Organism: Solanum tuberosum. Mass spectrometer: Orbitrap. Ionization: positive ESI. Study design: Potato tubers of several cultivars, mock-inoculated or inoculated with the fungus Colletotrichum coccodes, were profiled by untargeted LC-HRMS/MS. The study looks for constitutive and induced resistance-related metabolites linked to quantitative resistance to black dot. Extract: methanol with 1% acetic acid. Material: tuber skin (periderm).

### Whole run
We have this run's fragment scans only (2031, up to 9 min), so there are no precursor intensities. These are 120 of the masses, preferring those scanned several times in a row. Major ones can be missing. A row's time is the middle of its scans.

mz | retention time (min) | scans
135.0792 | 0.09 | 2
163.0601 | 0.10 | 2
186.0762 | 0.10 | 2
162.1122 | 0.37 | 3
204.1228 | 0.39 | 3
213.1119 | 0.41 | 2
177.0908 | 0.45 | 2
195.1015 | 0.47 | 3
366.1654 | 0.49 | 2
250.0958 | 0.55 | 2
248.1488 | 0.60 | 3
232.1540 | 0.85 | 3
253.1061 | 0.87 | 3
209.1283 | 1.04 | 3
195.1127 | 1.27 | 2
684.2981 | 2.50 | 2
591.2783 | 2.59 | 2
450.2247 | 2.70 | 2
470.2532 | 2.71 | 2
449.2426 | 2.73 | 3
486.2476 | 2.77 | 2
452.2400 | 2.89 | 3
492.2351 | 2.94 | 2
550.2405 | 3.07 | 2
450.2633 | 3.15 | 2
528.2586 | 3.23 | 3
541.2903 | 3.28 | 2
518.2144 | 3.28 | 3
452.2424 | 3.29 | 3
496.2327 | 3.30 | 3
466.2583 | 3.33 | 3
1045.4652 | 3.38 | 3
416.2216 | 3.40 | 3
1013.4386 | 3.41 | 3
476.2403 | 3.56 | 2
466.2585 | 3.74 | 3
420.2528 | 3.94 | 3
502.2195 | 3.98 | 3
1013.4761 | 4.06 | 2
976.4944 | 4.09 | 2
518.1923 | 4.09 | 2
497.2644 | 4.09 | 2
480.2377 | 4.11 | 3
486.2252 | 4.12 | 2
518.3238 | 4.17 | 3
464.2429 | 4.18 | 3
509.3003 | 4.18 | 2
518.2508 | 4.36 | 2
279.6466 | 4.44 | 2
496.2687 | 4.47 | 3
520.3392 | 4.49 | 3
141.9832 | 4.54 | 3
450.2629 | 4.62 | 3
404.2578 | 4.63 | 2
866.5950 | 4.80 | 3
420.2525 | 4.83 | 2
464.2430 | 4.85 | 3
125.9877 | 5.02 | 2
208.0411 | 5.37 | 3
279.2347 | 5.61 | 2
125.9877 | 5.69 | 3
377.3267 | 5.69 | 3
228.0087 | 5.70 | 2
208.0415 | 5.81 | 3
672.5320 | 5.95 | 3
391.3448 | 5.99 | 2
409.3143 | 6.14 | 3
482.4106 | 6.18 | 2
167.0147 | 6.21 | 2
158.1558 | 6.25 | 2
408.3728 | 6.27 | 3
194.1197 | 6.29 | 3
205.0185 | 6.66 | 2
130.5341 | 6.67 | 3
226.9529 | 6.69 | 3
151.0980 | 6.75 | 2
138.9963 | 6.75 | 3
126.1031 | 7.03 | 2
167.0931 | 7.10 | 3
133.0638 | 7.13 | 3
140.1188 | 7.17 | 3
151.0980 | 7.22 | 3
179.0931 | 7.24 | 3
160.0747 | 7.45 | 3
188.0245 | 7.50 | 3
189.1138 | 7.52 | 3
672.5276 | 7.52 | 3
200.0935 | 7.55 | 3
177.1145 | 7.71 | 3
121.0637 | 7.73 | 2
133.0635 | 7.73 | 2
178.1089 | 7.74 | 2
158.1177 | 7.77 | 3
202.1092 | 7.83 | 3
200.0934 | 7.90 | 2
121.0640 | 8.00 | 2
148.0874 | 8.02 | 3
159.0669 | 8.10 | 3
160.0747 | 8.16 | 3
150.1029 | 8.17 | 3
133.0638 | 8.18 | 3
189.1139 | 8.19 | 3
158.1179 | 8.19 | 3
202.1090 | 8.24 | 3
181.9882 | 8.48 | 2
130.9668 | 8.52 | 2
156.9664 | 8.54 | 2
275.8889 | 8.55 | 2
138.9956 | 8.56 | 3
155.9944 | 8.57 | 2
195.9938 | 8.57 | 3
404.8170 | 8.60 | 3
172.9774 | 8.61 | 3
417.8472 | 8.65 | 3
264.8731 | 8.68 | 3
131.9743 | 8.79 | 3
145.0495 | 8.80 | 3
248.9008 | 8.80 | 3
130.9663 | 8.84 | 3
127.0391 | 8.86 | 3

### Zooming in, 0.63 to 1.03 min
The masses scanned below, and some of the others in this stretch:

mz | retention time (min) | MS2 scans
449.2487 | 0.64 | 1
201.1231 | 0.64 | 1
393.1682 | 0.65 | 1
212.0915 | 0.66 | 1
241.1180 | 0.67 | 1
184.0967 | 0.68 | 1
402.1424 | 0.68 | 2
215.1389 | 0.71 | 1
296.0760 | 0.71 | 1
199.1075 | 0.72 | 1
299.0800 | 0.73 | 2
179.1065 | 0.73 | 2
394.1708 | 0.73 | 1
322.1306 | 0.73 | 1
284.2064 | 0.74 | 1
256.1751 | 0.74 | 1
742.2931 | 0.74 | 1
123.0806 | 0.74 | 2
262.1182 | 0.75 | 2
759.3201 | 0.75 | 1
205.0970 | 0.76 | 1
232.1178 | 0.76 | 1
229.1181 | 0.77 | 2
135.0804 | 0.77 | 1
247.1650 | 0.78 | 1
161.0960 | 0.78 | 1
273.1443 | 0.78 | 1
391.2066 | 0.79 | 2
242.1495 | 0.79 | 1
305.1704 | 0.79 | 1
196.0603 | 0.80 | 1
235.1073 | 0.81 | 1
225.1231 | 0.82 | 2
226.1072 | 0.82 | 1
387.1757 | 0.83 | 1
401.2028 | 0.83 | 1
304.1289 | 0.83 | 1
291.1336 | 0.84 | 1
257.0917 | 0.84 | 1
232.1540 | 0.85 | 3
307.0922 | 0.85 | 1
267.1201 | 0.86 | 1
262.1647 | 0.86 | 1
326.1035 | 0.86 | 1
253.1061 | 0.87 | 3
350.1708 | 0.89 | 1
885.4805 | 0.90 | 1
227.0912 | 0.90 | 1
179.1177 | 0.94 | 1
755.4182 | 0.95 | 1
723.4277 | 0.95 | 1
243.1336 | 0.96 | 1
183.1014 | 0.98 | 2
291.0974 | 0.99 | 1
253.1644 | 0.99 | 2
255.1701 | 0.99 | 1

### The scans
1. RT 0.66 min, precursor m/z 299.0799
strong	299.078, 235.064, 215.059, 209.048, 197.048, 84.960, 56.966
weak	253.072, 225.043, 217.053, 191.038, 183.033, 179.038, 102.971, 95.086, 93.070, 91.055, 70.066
Likely calcium adduct ion: CaC13H18NO3Na+.

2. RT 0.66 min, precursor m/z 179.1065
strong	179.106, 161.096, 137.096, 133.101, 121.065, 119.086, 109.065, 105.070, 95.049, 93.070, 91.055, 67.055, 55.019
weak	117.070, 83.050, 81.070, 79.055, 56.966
Likely formula C11H14O2 ([M+H]+, ion C11H15O2+).
Fragment ions:
  m/z 55.019 C3H3O+
  m/z 67.055 C5H7+
  m/z 79.055 C6H7+
  m/z 81.070 C6H9+ (loss of C5H6O2)
  m/z 83.050 C5H7O+ (loss of C6H8O)
  m/z 91.055 C7H7+ (loss of C4H8O2)
  m/z 93.070 C7H9+ (loss of C4H6O2)
  m/z 95.049 C6H7O+ (loss of C5H8O)
  m/z 105.070 C8H9+ (loss of C3H6O2)
  m/z 109.065 C7H9O+ (loss of C4H6O)
  m/z 117.070 C9H9+ (loss of C2H6O2)
  m/z 119.086 C9H11+ (loss of C2H4O2)
  m/z 121.065 C8H9O+ (loss of C3H6O)
  m/z 133.101 C10H13+ (loss of CH2O2)
  m/z 137.096 C9H13O+ (loss of C2H2O)
  m/z 161.096 C11H13O+ (loss of H2O)
  m/z 179.106 C11H15O2+ (precursor)

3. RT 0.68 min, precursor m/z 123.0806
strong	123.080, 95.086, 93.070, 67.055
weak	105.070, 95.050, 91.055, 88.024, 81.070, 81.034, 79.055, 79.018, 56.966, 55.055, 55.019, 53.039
Ion formula C8H11O+; adduct and structure open.
Fragment ions:
  m/z 55.055 C4H7+ (loss of C4H4O)
  m/z 67.055 C5H7+ (loss of C3H4O)
  m/z 79.018 C5H3O+ (loss of C3H8)
  m/z 79.055 C6H7+ (loss of C2H4O)
  m/z 81.034 C5H5O+ (loss of C3H6)
  m/z 81.070 C6H9+ (loss of C2H2O)
  m/z 91.055 C7H7+ (loss of CH4O)
  m/z 93.070 C7H9+ (loss of CH2O)
  m/z 95.050 C6H7O+ (loss of C2H4)
  m/z 95.086 C7H11+ (loss of CO)
  m/z 105.070 C8H9+ (loss of H2O)
  m/z 123.080 C8H11O+ (precursor)

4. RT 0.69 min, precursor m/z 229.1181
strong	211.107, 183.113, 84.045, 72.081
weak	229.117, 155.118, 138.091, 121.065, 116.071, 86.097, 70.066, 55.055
Likely formula C10H16N2O4 ([M+H]+, ion C10H17N2O4+). Class: Carboxylic acids and derivatives.
Fragment ions:
  m/z 70.066 C4H8N+
  m/z 72.081 C4H10N+
  m/z 84.045 C4H6NO+
  m/z 86.097 C5H12N+
  m/z 116.071 C5H10NO2+
  m/z 121.065 C8H9O+
  m/z 138.091 C8H12NO+ (loss of C2H5NO3)
  m/z 155.118 C8H15N2O+ (loss of C2H2O3)
  m/z 183.113 C9H15N2O2+ (loss of CH2O2)
  m/z 229.117 C10H17N2O4+ (precursor)
Chance of each structure for C10H16N2O4 [M+H]+:
  0.48 3-(3,6-dioxo-5-propan-2-ylpiperazin-2-yl)propanoic acid, CC(C)C1NC(=O)C(CCC(=O)O)NC1=O
  0.08 Pyroglutamylvaline, CC(C)C(NC(=O)C1CCC(=O)N1)C(=O)O
  0.44 something else

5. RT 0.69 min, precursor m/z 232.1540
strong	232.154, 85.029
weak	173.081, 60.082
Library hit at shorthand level: CAR 4:0 | C11H22NO4 | [M]+. Class: acylcarnitine.
Fragment ions:
  m/z 60.082 C3H10N+
  m/z 85.029 C4H5O2+
  m/z 173.081 C8H13O4+ (loss of C3H9N)
  m/z 232.154 C11H22NO4+ (precursor)

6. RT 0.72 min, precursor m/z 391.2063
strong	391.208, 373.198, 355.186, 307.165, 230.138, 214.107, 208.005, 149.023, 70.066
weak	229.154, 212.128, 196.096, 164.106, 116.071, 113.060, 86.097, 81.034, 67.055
Likely formula C17H30N2O8 ([M+H]+, ion C17H31N2O8+). Class: Carboxylic acids and derivatives.
Fragment ions:
  m/z 67.055 C5H7+
  m/z 70.066 C4H8N+
  m/z 81.034 C5H5O+
  m/z 86.097 C5H12N+
  m/z 113.060 C6H9O2+
  m/z 116.071 C5H10NO2+
  m/z 149.023 C8H5O3+
  m/z 164.106 C10H14NO+
  m/z 196.096 C10H14NO3+
  m/z 212.128 C11H18NO3+
  m/z 214.107 C10H16NO4+
  m/z 229.154 C11H21N2O3+
  m/z 307.165 C16H23N2O4+
  m/z 355.186 C17H27N2O6+ (loss of 2 H2O)
  m/z 373.198 C17H29N2O7+ (loss of H2O)
  m/z 391.208 C17H31N2O8+ (precursor)

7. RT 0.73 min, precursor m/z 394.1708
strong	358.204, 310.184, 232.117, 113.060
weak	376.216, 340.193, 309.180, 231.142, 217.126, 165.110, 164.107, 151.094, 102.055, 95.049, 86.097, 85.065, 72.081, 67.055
Tentative composition C16H28NO10+.

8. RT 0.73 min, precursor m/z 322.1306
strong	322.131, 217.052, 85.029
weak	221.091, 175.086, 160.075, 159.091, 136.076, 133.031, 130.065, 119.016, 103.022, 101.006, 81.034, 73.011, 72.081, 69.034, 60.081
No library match. No confident formula. Small ions: 130.065 C9H8N+, 85.029 C4H5O2+, 81.034 C5H5O+, 72.081 C4H10N+, 69.034 C4H5O+, 60.081 C3H10N+. Commonly read as 85.029 (the acylcarnitine marker), though other structures fit.

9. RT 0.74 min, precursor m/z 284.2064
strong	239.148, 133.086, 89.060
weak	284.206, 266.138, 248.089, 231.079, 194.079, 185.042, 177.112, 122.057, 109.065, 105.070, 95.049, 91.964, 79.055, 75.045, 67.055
Ion formula C12H30NO6+; adduct and structure open.

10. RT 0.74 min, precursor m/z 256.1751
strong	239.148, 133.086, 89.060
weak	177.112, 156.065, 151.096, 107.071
pentaethylene glycol, OCCOCCOCCOCCOCCO; C10H22O6, [M+NH4]+. No standard was run. Class: Organooxygen compounds.
Fragment ions:
  m/z 89.060 C4H9O2+ from *CCOCCO
  m/z 107.071 C4H11O3+ from *OCCOCCO
  m/z 133.086 C6H13O3+ from *CCOCCOCCO
  m/z 177.112 C8H17O4+ from *CCOCCOCCOCCO
Chance of each structure for C10H22O6 [M+NH4]+:
  0.91 pentaethylene glycol, OCCOCCOCCOCCOCCO
  0.09 something else

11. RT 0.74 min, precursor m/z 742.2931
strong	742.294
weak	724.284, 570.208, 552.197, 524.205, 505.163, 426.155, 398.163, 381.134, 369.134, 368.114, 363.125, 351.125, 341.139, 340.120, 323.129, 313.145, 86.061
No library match. No confident formula. Precursor loses H2O to 724.284. Small ions: 86.061 C4H8NO+.

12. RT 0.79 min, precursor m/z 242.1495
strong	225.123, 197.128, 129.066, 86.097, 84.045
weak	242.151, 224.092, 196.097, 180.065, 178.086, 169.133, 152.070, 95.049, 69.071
[M+H]+ of C11H19N3O3; a weak lead is CC(C)CC1NC(=O)C(CCC(N)=O)NC1=O or something close to it. Class: Carboxylic acids and derivatives.
Fragment ions:
  m/z 69.071 C5H9+
  m/z 84.045 C4H6NO+
  m/z 86.097 C5H12N+
  m/z 129.066 C5H9N2O2+
  m/z 152.070 C8H10NO2+ (loss of C3H10N2O)
  m/z 169.133 C9H17N2O+ (loss of C2H3NO2)
  m/z 178.086 C10H12NO2+
  m/z 196.097 C10H14NO3+ (loss of CH6N2)
  m/z 197.128 C10H17N2O2+ (loss of CH3NO)
  m/z 225.123 C11H17N2O3+ (loss of NH3)
  m/z 242.151 C11H20N3O3+ (precursor)

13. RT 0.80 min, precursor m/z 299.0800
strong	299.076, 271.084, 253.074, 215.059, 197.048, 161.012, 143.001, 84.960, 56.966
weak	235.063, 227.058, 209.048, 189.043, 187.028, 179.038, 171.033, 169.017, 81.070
Likely calcium adduct ion: CaC13H18NO3Na+.

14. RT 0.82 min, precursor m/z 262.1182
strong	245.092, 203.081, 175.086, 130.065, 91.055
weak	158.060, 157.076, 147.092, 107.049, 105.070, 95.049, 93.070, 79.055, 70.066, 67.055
Likely formula C13H15N3O3 ([M+H]+, ion C13H16N3O3+).
Fragment ions:
  m/z 67.055 C5H7+
  m/z 91.055 C7H7+
  m/z 93.070 C7H9+
  m/z 95.049 C6H7O+
  m/z 130.065 C9H8N+
  m/z 147.092 C9H11N2+
  m/z 157.076 C10H9N2+
  m/z 158.060 C10H8NO+
  m/z 175.086 C10H11N2O+ (loss of C3H5NO2)
  m/z 203.081 C11H11N2O2+ (loss of C2H5NO)
  m/z 245.092 C13H13N2O3+ (loss of NH3)
Chance of each structure for C13H15N3O3 [M+H]+:
  0.21 2-[(2S,5S)-5-benzyl-3,6-dioxopiperazin-2-yl]acetamide, NC(=O)CC1NC(=O)C(Cc2ccccc2)NC1=O (in silico)
  0.79 something else

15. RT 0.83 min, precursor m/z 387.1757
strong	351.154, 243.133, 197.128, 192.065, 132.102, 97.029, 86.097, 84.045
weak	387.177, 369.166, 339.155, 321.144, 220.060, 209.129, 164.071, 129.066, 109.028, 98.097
Tentative composition C17H27N2O8+.
Fragment ions:
  m/z 84.045 C4H6NO+
  m/z 86.097 C5H12N+
  m/z 97.029 C5H5O2+
  m/z 98.097 C6H12N+
  m/z 109.028 C6H5O2+
  m/z 129.066 C5H9N2O2+
  m/z 132.102 C6H14NO2+
  m/z 164.071 C9H10NO2+
  m/z 197.128 C10H17N2O2+
  m/z 209.129 C11H17N2O2+
  m/z 321.144 C16H21N2O5+
  m/z 339.155 C16H23N2O6+ (loss of CH4O2)
  m/z 369.166 C17H25N2O7+ (loss of H2O)
  m/z 387.177 C17H27N2O8+ (precursor)

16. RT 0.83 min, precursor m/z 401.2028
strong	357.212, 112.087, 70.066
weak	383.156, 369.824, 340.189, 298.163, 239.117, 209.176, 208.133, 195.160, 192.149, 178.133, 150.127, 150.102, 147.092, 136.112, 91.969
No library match. No confident formula. Small ions: 150.102 C8H12N3+, 136.112 C9H14N+, 112.087 C5H10N3+, 70.066 C4H8N+. Commonly read as 70.066 (proline immonium), though other structures fit.

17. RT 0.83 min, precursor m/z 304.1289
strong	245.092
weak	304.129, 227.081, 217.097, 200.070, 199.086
Ion formula C15H18N3O4+; adduct and structure open. Class: Carboxylic acids and derivatives.
Fragment ions:
  m/z 199.086 C12H11N2O+
  m/z 200.070 C12H10NO2+
  m/z 245.092 C13H13N2O3+ (loss of C2H5NO)
  m/z 304.129 C15H18N3O4+ (precursor)

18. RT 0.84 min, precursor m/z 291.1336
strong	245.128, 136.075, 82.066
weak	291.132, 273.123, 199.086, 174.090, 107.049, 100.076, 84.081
Likely formula C15H18N2O4 ([M+H]+, ion C15H19N2O4+). Class: Carboxylic acids and derivatives.
Fragment ions:
  m/z 82.066 C5H8N+
  m/z 100.076 C5H10NO+
  m/z 107.049 C7H7O+
  m/z 136.075 C8H10NO+
  m/z 291.132 C15H19N2O4+ (precursor)

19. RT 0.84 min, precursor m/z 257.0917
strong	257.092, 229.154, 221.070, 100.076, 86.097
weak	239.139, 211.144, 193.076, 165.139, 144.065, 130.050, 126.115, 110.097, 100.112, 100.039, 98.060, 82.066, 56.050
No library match. No confident formula. Precursor loses 2 H2O to 221.070. Small ions: 110.097 C7H12N+, 100.112 C6H14N+, 100.076 C5H10NO+, 100.039 C4H6NO2+, 98.060 C5H8NO+, 86.097 C5H12N+, 82.066 C5H8N+. Commonly read as 86.097 (leucine or isoleucine immonium), though other structures fit.

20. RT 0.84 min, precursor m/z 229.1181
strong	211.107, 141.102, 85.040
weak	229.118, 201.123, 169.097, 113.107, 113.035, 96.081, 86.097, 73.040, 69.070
Likely formula C10H16N2O4 ([M+H]+, ion C10H17N2O4+). Class: Carboxylic acids and derivatives.
Fragment ions:
  m/z 69.070 C5H9+
  m/z 85.040 C3H5N2O+
  m/z 86.097 C5H12N+
  m/z 96.081 C6H10N+
  m/z 113.035 C4H5N2O2+
  m/z 113.107 C6H13N2+
  m/z 141.102 C7H13N2O+ (loss of C3H4O3)
  m/z 169.097 C8H13N2O2+ (loss of C2H4O2)
  m/z 211.107 C10H15N2O3+ (loss of H2O)
  m/z 229.118 C10H17N2O4+ (precursor)
Chance of each structure for C10H16N2O4 [M+H]+:
  0.17 CC(C)CC1NC(=O)C(CC(=O)O)NC1=O
  0.04 2-(5-butan-2-yl-3,6-dioxopiperazin-2-yl)acetic acid, CCC(C)C1NC(=O)C(CC(=O)O)NC1=O (in silico)
  0.79 something else

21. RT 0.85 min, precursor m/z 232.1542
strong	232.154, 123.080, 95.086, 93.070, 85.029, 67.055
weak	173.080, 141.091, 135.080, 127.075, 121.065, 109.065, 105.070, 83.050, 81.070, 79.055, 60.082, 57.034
Level 3: CAR 4:0 | C11H21NO4 | [M+H]+.
Fragment ions:
  m/z 57.034 C3H5O+
  m/z 60.082 C3H10N+
  m/z 67.055 C5H7+
  m/z 79.055 C6H7+
  m/z 81.070 C6H9+
  m/z 83.050 C5H7O+
  m/z 85.029 C4H5O2+
  m/z 93.070 C7H9+
  m/z 95.086 C7H11+
  m/z 105.070 C8H9+
  m/z 109.065 C7H9O+
  m/z 121.065 C8H9O+
  m/z 123.080 C8H11O+
  m/z 127.075 C7H11O2+
  m/z 135.080 C9H11O+
  m/z 141.091 C8H13O2+ (loss of C3H9NO2)
  m/z 173.080 C8H13O4+ (loss of C3H9N)
  m/z 232.154 C11H22NO4+ (precursor)

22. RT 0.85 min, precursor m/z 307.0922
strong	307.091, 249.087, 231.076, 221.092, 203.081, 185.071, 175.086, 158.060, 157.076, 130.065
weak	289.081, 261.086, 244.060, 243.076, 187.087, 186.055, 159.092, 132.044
Likely formula C14H14N2O6 ([M+H]+, ion C14H15N2O6+).
Fragment ions:
  m/z 130.065 C9H8N+
  m/z 132.044 C8H6NO+
  m/z 157.076 C10H9N2+
  m/z 158.060 C10H8NO+
  m/z 159.092 C10H11N2+
  m/z 175.086 C10H11N2O+
  m/z 185.071 C11H9N2O+
  m/z 186.055 C11H8NO2+
  m/z 187.087 C11H11N2O+
  m/z 203.081 C11H11N2O2+
  m/z 221.092 C11H13N2O3+ (loss of C3H2O3)
  m/z 231.076 C12H11N2O3+ (loss of C2H4O3)
  m/z 244.060 C13H10NO4+ (loss of CH5NO2)
  m/z 249.087 C12H13N2O4+ (loss of C2H2O2)
  m/z 307.091 C14H15N2O6+ (precursor)

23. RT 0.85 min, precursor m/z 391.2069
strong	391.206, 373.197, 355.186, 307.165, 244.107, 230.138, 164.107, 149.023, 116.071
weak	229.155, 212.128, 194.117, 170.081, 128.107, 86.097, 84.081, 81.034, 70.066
Likely formula C17H30N2O8 ([M+H]+, ion C17H31N2O8+). Class: Carboxylic acids and derivatives.
Fragment ions:
  m/z 70.066 C4H8N+
  m/z 81.034 C5H5O+
  m/z 84.081 C5H10N+
  m/z 86.097 C5H12N+
  m/z 116.071 C5H10NO2+
  m/z 128.107 C7H14NO+
  m/z 149.023 C8H5O3+
  m/z 164.107 C10H14NO+
  m/z 170.081 C8H12NO3+
  m/z 194.117 C11H16NO2+
  m/z 212.128 C11H18NO3+
  m/z 229.155 C11H21N2O3+
  m/z 230.138 C11H20NO4+
  m/z 307.165 C16H23N2O4+
  m/z 355.186 C17H27N2O6+ (loss of 2 H2O)
  m/z 373.197 C17H29N2O7+ (loss of H2O)
  m/z 391.206 C17H31N2O8+ (precursor)
Chance of each structure for C17H30N2O8 [M+H]+:
  0.15 CC(C)CC(NCC(=O)C(O)C(O)C(O)CO)C(=O)N1CCCC1C(=O)O (in silico)
  0.85 something else

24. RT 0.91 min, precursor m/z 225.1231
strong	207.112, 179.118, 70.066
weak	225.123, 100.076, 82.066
Elutes with scan 12, and together they fit one molecule, C11H19N3O3, as [M+H]+ there and [M+H-NH3]+ here. The ion is then C11H17N2O3+.
Fragment ions:
  m/z 70.066 C4H8N+
  m/z 82.066 C5H8N+
  m/z 100.076 C5H10NO+
  m/z 179.118 C10H15N2O+ (loss of CH2O2)
  m/z 207.112 C11H15N2O2+ (loss of H2O)
  m/z 225.123 C11H17N2O3+ (precursor)

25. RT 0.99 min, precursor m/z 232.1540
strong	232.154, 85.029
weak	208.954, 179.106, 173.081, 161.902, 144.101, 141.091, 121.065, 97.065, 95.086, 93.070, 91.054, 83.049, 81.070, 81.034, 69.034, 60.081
Fragments are those of a acylcarnitine. Mass fits CAR 4:0, C11H21NO4, as [M+H]+.
Fragment ions:
  m/z 60.081 C3H10N+
  m/z 69.034 C4H5O+
  m/z 81.034 C5H5O+
  m/z 81.070 C6H9+
  m/z 83.049 C5H7O+
  m/z 85.029 C4H5O2+
  m/z 91.054 C7H7+
  m/z 93.070 C7H9+
  m/z 95.086 C7H11+
  m/z 97.065 C6H9O+
  m/z 121.065 C8H9O+
  m/z 141.091 C8H13O2+ (loss of C3H9NO2)
  m/z 144.101 C7H14NO2+ (loss of C4H8O2)
  m/z 173.081 C8H13O4+ (loss of C3H9N)
  m/z 179.106 C11H15O2+ (loss of 2 H2O + NH3)
  m/z 232.154 C11H22NO4+ (precursor)

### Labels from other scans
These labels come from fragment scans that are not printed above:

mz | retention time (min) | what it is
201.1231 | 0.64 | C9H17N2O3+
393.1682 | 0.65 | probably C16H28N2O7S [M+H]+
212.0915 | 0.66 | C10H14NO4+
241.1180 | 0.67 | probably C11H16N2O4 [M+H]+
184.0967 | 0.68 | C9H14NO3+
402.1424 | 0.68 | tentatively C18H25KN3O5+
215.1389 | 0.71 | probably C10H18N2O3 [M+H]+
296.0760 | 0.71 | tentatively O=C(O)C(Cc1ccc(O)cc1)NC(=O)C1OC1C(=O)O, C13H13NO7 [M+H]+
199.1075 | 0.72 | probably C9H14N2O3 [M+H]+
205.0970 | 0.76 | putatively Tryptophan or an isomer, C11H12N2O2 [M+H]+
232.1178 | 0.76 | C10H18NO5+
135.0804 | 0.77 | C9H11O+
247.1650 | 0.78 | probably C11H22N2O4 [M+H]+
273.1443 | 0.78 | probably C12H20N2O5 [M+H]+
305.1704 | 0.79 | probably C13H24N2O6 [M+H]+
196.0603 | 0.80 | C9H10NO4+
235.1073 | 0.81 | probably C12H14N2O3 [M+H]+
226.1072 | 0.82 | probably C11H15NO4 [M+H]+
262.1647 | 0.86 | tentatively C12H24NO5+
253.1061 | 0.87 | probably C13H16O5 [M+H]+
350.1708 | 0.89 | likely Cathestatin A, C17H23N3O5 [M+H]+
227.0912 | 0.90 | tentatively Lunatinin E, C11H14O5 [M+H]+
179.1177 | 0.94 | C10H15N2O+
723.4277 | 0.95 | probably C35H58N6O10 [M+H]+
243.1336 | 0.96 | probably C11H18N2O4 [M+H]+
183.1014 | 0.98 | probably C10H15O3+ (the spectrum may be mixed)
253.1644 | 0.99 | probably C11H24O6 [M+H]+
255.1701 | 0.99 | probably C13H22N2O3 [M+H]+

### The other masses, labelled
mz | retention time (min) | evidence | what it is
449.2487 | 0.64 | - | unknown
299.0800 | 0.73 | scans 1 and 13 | probably a calcium adduct ion
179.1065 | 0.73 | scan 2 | probably C11H14O2 [M+H]+
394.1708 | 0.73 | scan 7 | tentatively C16H28NO10+
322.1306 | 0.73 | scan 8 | unknown
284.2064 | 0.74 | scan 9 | probably C12H30NO6+
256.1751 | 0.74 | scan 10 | pentaethylene glycol, C10H22O6 [M+NH4]+, usually a lab contaminant
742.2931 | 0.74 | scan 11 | unknown
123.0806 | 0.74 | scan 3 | C8H11O+
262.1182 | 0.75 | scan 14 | probably C13H15N3O3 [M+H]+
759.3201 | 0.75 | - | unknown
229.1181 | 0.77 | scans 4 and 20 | probably C10H16N2O4 [M+H]+
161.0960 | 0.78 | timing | probably [M+H-H2O]+ of the molecule that gives 179.1065 (C11H14O2)
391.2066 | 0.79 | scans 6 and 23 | probably C17H30N2O8 [M+H]+
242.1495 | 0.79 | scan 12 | tentatively CC(C)CC1NC(=O)C(CCC(N)=O)NC1=O or an isomer, C11H19N3O3 [M+H]+
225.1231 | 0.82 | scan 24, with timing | probably [M+H-NH3]+ of the molecule that gives 242.1495 (tentatively CC(C)CC1NC(=O)C(CCC(N)=O)NC1=O or an isomer)
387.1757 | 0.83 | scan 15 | tentatively C17H27N2O8+
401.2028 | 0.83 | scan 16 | unknown
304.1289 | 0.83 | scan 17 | C15H18N3O4+
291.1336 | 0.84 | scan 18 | probably C15H18N2O4 [M+H]+
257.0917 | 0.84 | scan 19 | unknown
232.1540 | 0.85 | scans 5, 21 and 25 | putatively CAR 4:0, C11H22NO4 [M]+
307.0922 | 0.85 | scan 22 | probably C14H14N2O6 [M+H]+
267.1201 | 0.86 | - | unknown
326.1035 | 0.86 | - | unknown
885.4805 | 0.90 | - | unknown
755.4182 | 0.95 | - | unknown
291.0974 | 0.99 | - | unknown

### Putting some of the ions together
- At 0.73 min, 2 masses probably come from one molecule, C11H14O2: 179.1065 [M+H]+ and 161.0960 [M+H-H2O]+.
- At 0.79 min, 2 masses probably come from one molecule, tentatively CC(C)CC1NC(=O)C(CCC(N)=O)NC1=O or an isomer (C11H19N3O3): 242.1495 [M+H]+ and 225.1231 [M+H-NH3]+.